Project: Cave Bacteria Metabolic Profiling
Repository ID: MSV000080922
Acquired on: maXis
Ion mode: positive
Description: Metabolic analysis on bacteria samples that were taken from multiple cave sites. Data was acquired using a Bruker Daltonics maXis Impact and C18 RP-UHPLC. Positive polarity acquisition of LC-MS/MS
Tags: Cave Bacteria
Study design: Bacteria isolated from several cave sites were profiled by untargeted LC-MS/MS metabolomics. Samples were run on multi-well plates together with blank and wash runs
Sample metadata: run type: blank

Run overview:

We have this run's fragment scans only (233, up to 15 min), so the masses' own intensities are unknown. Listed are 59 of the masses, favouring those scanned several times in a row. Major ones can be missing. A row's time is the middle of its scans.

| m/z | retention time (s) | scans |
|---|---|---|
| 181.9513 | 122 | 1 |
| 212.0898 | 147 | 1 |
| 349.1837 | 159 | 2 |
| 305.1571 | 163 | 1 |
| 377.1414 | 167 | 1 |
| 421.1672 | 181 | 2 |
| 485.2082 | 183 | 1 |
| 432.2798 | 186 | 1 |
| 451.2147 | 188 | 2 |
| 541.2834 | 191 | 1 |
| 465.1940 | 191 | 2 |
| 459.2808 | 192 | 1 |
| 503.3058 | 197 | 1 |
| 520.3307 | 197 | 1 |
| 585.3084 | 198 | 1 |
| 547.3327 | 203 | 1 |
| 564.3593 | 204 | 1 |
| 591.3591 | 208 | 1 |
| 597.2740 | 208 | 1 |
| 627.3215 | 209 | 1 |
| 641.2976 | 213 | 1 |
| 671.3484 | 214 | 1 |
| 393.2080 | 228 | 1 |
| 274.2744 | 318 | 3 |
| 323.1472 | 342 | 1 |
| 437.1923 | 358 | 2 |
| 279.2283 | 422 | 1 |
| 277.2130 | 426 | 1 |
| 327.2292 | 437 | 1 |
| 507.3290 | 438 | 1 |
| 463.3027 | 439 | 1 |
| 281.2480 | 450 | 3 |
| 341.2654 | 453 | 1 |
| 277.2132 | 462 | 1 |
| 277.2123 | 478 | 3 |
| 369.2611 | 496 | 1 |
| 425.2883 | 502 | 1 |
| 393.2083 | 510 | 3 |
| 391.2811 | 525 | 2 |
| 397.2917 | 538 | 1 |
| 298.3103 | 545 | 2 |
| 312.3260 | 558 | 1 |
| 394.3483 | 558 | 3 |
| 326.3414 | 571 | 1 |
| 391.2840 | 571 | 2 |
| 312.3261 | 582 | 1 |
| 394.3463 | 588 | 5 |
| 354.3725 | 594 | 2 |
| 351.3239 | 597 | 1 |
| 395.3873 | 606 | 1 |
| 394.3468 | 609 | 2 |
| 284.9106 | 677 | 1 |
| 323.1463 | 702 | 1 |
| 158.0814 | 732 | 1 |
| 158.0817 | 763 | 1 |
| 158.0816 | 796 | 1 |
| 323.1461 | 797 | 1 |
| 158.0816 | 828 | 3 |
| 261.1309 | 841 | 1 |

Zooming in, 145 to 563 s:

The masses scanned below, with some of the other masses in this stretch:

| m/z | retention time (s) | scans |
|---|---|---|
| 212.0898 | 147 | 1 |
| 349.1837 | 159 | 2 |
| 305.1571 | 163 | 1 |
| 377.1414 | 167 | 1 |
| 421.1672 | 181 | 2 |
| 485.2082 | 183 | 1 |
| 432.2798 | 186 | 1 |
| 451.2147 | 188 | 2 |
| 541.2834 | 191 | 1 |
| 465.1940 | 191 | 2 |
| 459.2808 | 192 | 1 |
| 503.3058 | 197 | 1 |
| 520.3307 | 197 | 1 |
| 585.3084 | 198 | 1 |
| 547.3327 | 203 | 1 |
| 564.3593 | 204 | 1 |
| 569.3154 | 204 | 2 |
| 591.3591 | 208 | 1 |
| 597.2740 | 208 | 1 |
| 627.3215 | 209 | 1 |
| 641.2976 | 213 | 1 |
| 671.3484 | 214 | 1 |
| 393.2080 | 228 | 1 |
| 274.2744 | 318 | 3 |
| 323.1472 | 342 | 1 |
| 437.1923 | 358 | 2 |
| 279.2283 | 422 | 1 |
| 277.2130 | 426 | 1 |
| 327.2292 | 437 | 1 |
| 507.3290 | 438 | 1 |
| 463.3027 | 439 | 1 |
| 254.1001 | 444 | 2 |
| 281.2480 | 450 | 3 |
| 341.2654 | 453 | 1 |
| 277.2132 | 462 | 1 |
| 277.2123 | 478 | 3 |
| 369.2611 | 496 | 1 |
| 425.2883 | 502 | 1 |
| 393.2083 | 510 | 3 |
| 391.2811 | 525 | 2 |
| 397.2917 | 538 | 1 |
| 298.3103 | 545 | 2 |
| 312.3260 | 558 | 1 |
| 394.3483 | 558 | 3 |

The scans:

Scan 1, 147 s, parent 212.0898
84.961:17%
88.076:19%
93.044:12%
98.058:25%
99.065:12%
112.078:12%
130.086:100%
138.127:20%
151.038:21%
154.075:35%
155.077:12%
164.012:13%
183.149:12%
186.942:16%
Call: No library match. No confident formula. Fragments with one fitting formula: 99.065 C3H7N4+, 88.076 C4H10NO+.

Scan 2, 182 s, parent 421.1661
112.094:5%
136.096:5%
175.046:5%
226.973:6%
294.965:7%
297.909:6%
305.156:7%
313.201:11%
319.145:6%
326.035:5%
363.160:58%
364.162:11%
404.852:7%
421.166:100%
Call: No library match. No confident formula. Fragments with one fitting formula: 136.096 C5H14NO3+.

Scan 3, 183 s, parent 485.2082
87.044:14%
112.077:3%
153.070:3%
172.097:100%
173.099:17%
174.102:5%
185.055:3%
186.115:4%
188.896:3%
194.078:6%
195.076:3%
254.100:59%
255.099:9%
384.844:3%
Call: Best ion formula, uncertain: C20H34N2NaO10+. (p = 0.89).
Peak formulas, by exact mass: 87.044 C4H7O2+; 172.097 C8H14NO3+; 194.078 C8H13NNaO3+

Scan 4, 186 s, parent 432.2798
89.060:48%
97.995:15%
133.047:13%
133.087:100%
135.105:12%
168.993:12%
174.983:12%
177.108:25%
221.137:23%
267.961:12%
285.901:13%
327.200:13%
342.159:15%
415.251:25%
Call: Composition C18H42NO10+; not identified further. A better scan would help confirm this. Much of the strong signal is not assigned to this ion.

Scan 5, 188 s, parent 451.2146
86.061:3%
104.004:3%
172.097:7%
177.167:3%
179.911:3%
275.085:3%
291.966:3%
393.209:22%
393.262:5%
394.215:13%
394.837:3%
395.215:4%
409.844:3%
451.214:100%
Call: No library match. No confident formula. Fragments with one fitting formula: 86.061 C4H8NO+.

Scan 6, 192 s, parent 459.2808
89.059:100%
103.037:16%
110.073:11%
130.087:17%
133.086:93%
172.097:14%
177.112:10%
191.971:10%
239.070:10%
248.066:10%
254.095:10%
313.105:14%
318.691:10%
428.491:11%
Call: [M+H]+ of C20H42O11; best candidate, uncertain: decaethylene glycol, OCCOCCOCCOCCOCCOCCOCCOCCOCCOCCO. (p = 0.52).
Chance of each structure for C20H42O11 [M+H]+: decaethylene glycol, OCCOCCOCCOCCOCCOCCOCCOCCOCCOCCO, p=0.52; something else, p=0.48
Peak formulas, by exact mass: 89.059 C4H9O2+; 133.086 C6H13O3+; 177.112 C8H17O4+

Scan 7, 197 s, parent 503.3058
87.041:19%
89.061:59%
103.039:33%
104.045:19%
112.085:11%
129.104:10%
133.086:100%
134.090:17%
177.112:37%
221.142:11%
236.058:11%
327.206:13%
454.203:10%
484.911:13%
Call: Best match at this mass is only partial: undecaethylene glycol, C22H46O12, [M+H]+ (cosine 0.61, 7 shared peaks). No confident formula. Fragments with one fitting formula: 89.061 C4H9O2+. Commonly read as 89.061 (polyethylene glycol unit), though other structures fit.

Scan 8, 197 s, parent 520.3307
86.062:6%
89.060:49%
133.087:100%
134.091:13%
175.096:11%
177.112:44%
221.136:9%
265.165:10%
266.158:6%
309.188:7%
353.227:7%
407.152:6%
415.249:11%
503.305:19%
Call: Likely undecaethylene glycol, OCCOCCOCCOCCOCCOCCOCCOCCOCCOCCOCCO (C22H46O12, [M+NH4]+). (p = 0.87).
Chance of each structure for C22H46O12 [M+NH4]+: undecaethylene glycol, OCCOCCOCCOCCOCCOCCOCCOCCOCCOCCOCCO, p=0.87; something else, p=0.13
Peak formulas, by exact mass: 89.060 C4H9O2+ from *CCOCCO; 133.087 C6H13O3+ from *CCOCCOCCO; 175.096 C8H15O4+; 177.112 C8H17O4+ from *CCOCCOCCOCCO; 221.136 C10H21O5+ from *CCOCCOCCOCCOCCO; 265.165 C12H25O6+ from *CCOCCOCCOCCOCCOCCO; 266.158 C11H24NO6+; 503.305 C22H47O12+ (loss of NH3)

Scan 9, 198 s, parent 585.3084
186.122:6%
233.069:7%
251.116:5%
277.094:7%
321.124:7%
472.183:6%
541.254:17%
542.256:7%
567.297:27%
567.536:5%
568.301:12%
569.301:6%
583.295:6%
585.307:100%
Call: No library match. Formula candidates: C34H41N4O5+ 0.12. Mass differences fit H2O to 567.297.

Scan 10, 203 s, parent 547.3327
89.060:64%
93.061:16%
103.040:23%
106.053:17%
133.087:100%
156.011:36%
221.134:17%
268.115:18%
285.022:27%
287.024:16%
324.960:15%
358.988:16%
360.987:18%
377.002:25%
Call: Likely dodecaethylene glycol, OCCOCCOCCOCCOCCOCCOCCOCCOCCOCCOCCOCCO (C24H50O13, [M+H]+).

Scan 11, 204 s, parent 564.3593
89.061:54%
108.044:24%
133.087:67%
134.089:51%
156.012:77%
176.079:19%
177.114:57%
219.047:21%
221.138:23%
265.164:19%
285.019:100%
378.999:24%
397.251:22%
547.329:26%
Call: Comes out with scan 10, and the two masses fit one molecule, C24H50O13, as [M+H]+ there and [M+NH4]+ here. The ion is then C24H54NO13+.
Peak formulas, by exact mass: 89.061 C4H9O2+; 133.087 C6H13O3+; 156.012 C2H6NO7+; 177.114 C8H17O4+; 221.138 C10H21O5+; 265.164 C12H25O6+; 547.329 C24H51O13+ (loss of NH3)

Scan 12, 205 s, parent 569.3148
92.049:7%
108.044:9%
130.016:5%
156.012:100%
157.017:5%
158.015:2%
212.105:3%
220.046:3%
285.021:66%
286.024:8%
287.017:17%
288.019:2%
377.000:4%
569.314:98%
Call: Best ion formula, uncertain: C24H50NaO13+. Another ion of the same compound would help confirm this.

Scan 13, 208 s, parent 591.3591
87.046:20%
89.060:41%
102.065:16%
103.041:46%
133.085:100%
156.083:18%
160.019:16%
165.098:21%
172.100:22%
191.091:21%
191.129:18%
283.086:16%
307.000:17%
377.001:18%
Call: Tentatively HO-PEG13-OH, OCCOCCOCCOCCOCCOCCOCCOCCOCCOCCOCCOCCOCCO or a related isomer (C26H54O14, [M+H]+).

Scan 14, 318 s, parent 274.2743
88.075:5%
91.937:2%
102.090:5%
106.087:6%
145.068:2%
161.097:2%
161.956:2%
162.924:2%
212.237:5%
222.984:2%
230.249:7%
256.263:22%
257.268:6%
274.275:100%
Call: C16H36NO2+; most likely C16H35NO2 as [M+H]+. No structure assigned. (p = 0.81).
Chance of each structure: Lauryldiethanolamine, CCCCCCCCCCCCN(CCO)CCO as [M+H]+, p=0.26; Palmitic acid, CCCCCCCCCCCCCCCC(=O)O as [M+NH4]+, p=0.16; something else, p=0.58
Peak formulas, by exact mass: 88.075 C4H10NO+ (loss of C12H26O); 102.090 C5H12NO+ (loss of C11H24O); 106.087 C4H12NO2+ (loss of C12H24); 212.237 C14H30N+ (loss of C2H6O2); 230.249 C14H32NO+ (loss of C2H4O); 256.263 C16H34NO+ (loss of H2O); 274.275 C16H36NO2+ (precursor)

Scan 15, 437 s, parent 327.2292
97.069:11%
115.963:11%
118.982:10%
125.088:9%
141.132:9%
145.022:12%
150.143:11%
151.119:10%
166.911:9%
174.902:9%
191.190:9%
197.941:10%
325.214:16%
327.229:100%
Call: Best ion formula, uncertain: C20H32NaO2+. Another ion of the same compound would help confirm this.

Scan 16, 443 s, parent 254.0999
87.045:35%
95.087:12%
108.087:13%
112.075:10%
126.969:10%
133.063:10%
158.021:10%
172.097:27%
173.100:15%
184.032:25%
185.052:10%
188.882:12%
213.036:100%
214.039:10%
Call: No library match. No confident formula. Fragments with one fitting formula: 95.087 C7H11+, 87.045 C4H7O2+.

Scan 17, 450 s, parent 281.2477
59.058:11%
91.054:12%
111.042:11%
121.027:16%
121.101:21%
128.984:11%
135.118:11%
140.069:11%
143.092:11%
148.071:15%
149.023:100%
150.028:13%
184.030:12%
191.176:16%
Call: Best ion formula, uncertain: C18H33O2+. Much of the strong signal is not assigned to this ion.

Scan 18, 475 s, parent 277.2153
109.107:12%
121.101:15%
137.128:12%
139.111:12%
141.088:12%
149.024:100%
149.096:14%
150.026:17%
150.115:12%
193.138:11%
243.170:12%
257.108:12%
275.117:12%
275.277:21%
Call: Best ion formula, uncertain: C18H29O2+. A better scan would help confirm this. Much of the strong signal is not assigned to this ion.

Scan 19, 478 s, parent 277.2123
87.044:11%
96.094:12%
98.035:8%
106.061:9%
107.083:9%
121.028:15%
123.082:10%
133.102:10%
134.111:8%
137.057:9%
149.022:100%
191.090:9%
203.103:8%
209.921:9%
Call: Composition C16H30NaO2+; not identified further. Another ion of the same compound would help confirm this. Much of the strong signal is not assigned to this ion.

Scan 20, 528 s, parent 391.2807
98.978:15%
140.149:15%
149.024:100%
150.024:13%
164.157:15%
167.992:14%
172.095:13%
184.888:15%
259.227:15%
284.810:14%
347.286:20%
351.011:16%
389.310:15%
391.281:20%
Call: Best ion formula, uncertain: C24H39O4+. A better scan would help confirm this. Much of the strong signal is not assigned to this ion.

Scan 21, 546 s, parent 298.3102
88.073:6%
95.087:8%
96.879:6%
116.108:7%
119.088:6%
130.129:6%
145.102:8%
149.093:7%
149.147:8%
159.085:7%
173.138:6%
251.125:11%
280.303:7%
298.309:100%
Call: Best ion formula, uncertain: C19H40NO+.

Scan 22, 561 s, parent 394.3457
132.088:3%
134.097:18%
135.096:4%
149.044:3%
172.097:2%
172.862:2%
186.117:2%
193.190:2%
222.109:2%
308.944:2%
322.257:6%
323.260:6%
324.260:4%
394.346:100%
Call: Likely DODPA, CC(C)(C)CC(C)(C)c1ccc(Nc2ccc(C(C)(C)CC(C)(C)C)cc2)cc1 (C28H43N, [M+H]+).

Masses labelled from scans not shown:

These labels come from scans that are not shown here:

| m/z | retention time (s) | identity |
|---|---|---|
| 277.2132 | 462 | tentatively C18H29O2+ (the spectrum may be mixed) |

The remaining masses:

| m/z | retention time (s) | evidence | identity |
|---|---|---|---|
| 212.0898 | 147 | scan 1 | unassigned |
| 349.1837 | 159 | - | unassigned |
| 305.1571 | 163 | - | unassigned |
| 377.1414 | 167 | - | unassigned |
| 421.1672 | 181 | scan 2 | unassigned |
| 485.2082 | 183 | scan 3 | tentatively C20H34N2NaO10+ |
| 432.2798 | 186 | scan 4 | probably C18H42NO10+ (the spectrum may be mixed) |
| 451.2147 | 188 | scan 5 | unassigned |
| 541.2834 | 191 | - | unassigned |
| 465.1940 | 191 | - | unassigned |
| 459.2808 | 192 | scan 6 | tentatively decaethylene glycol, C20H42O11 [M+H]+, usually a lab contaminant |
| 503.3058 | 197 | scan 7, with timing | probably [M+H]+ of the molecule that gives 520.3307 (likely undecaethylene glycol), usually a lab contaminant |
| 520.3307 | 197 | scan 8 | likely undecaethylene glycol, C22H46O12 [M+NH4]+, usually a lab contaminant |
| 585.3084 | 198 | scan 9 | unassigned |
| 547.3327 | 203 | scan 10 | likely dodecaethylene glycol, C24H50O13 [M+H]+, usually a lab contaminant |
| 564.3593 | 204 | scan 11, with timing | probably [M+NH4]+ of the molecule that gives 547.3327 (likely dodecaethylene glycol), usually a lab contaminant |
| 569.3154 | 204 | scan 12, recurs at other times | tentatively C24H50NaO13+ (perhaps background, or a peak's tail) |
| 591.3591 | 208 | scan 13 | tentatively HO-PEG13-OH or an isomer, C26H54O14 [M+H]+, usually a lab contaminant |
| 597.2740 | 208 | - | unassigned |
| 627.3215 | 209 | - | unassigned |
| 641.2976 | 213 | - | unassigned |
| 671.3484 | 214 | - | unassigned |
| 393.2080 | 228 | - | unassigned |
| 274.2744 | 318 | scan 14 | probably C16H35NO2 [M+H]+ |
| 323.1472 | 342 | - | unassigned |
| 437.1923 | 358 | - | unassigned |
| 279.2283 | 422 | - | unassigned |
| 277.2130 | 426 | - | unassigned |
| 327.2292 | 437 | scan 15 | tentatively C20H32NaO2+ |
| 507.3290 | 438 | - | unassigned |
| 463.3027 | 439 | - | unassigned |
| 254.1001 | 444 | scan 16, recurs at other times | unassigned (perhaps background, or a peak's tail) |
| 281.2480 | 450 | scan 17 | tentatively C18H33O2+ (the spectrum may be mixed) |
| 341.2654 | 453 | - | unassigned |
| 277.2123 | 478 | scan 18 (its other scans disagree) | tentatively C18H29O2+ (the spectrum may be mixed) |
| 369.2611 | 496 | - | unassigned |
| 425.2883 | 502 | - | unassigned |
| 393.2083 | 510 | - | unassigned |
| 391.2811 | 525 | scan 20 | tentatively C24H39O4+ (the spectrum may be mixed) |
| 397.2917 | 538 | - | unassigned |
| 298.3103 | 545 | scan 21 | tentatively C19H40NO+ |
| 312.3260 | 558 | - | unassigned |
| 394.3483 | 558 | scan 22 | likely DODPA, C28H43N [M+H]+, usually a lab contaminant |

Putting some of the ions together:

- At 197 s, 2 masses probably come from one molecule, likely undecaethylene glycol (C22H46O12), usually a lab contaminant: 520.3307 [M+NH4]+ and 503.3058 [M+H]+.
- At 203 s, 2 masses probably come from one molecule, likely dodecaethylene glycol (C24H50O13), usually a lab contaminant: 547.3327 [M+H]+ and 564.3593 [M+NH4]+.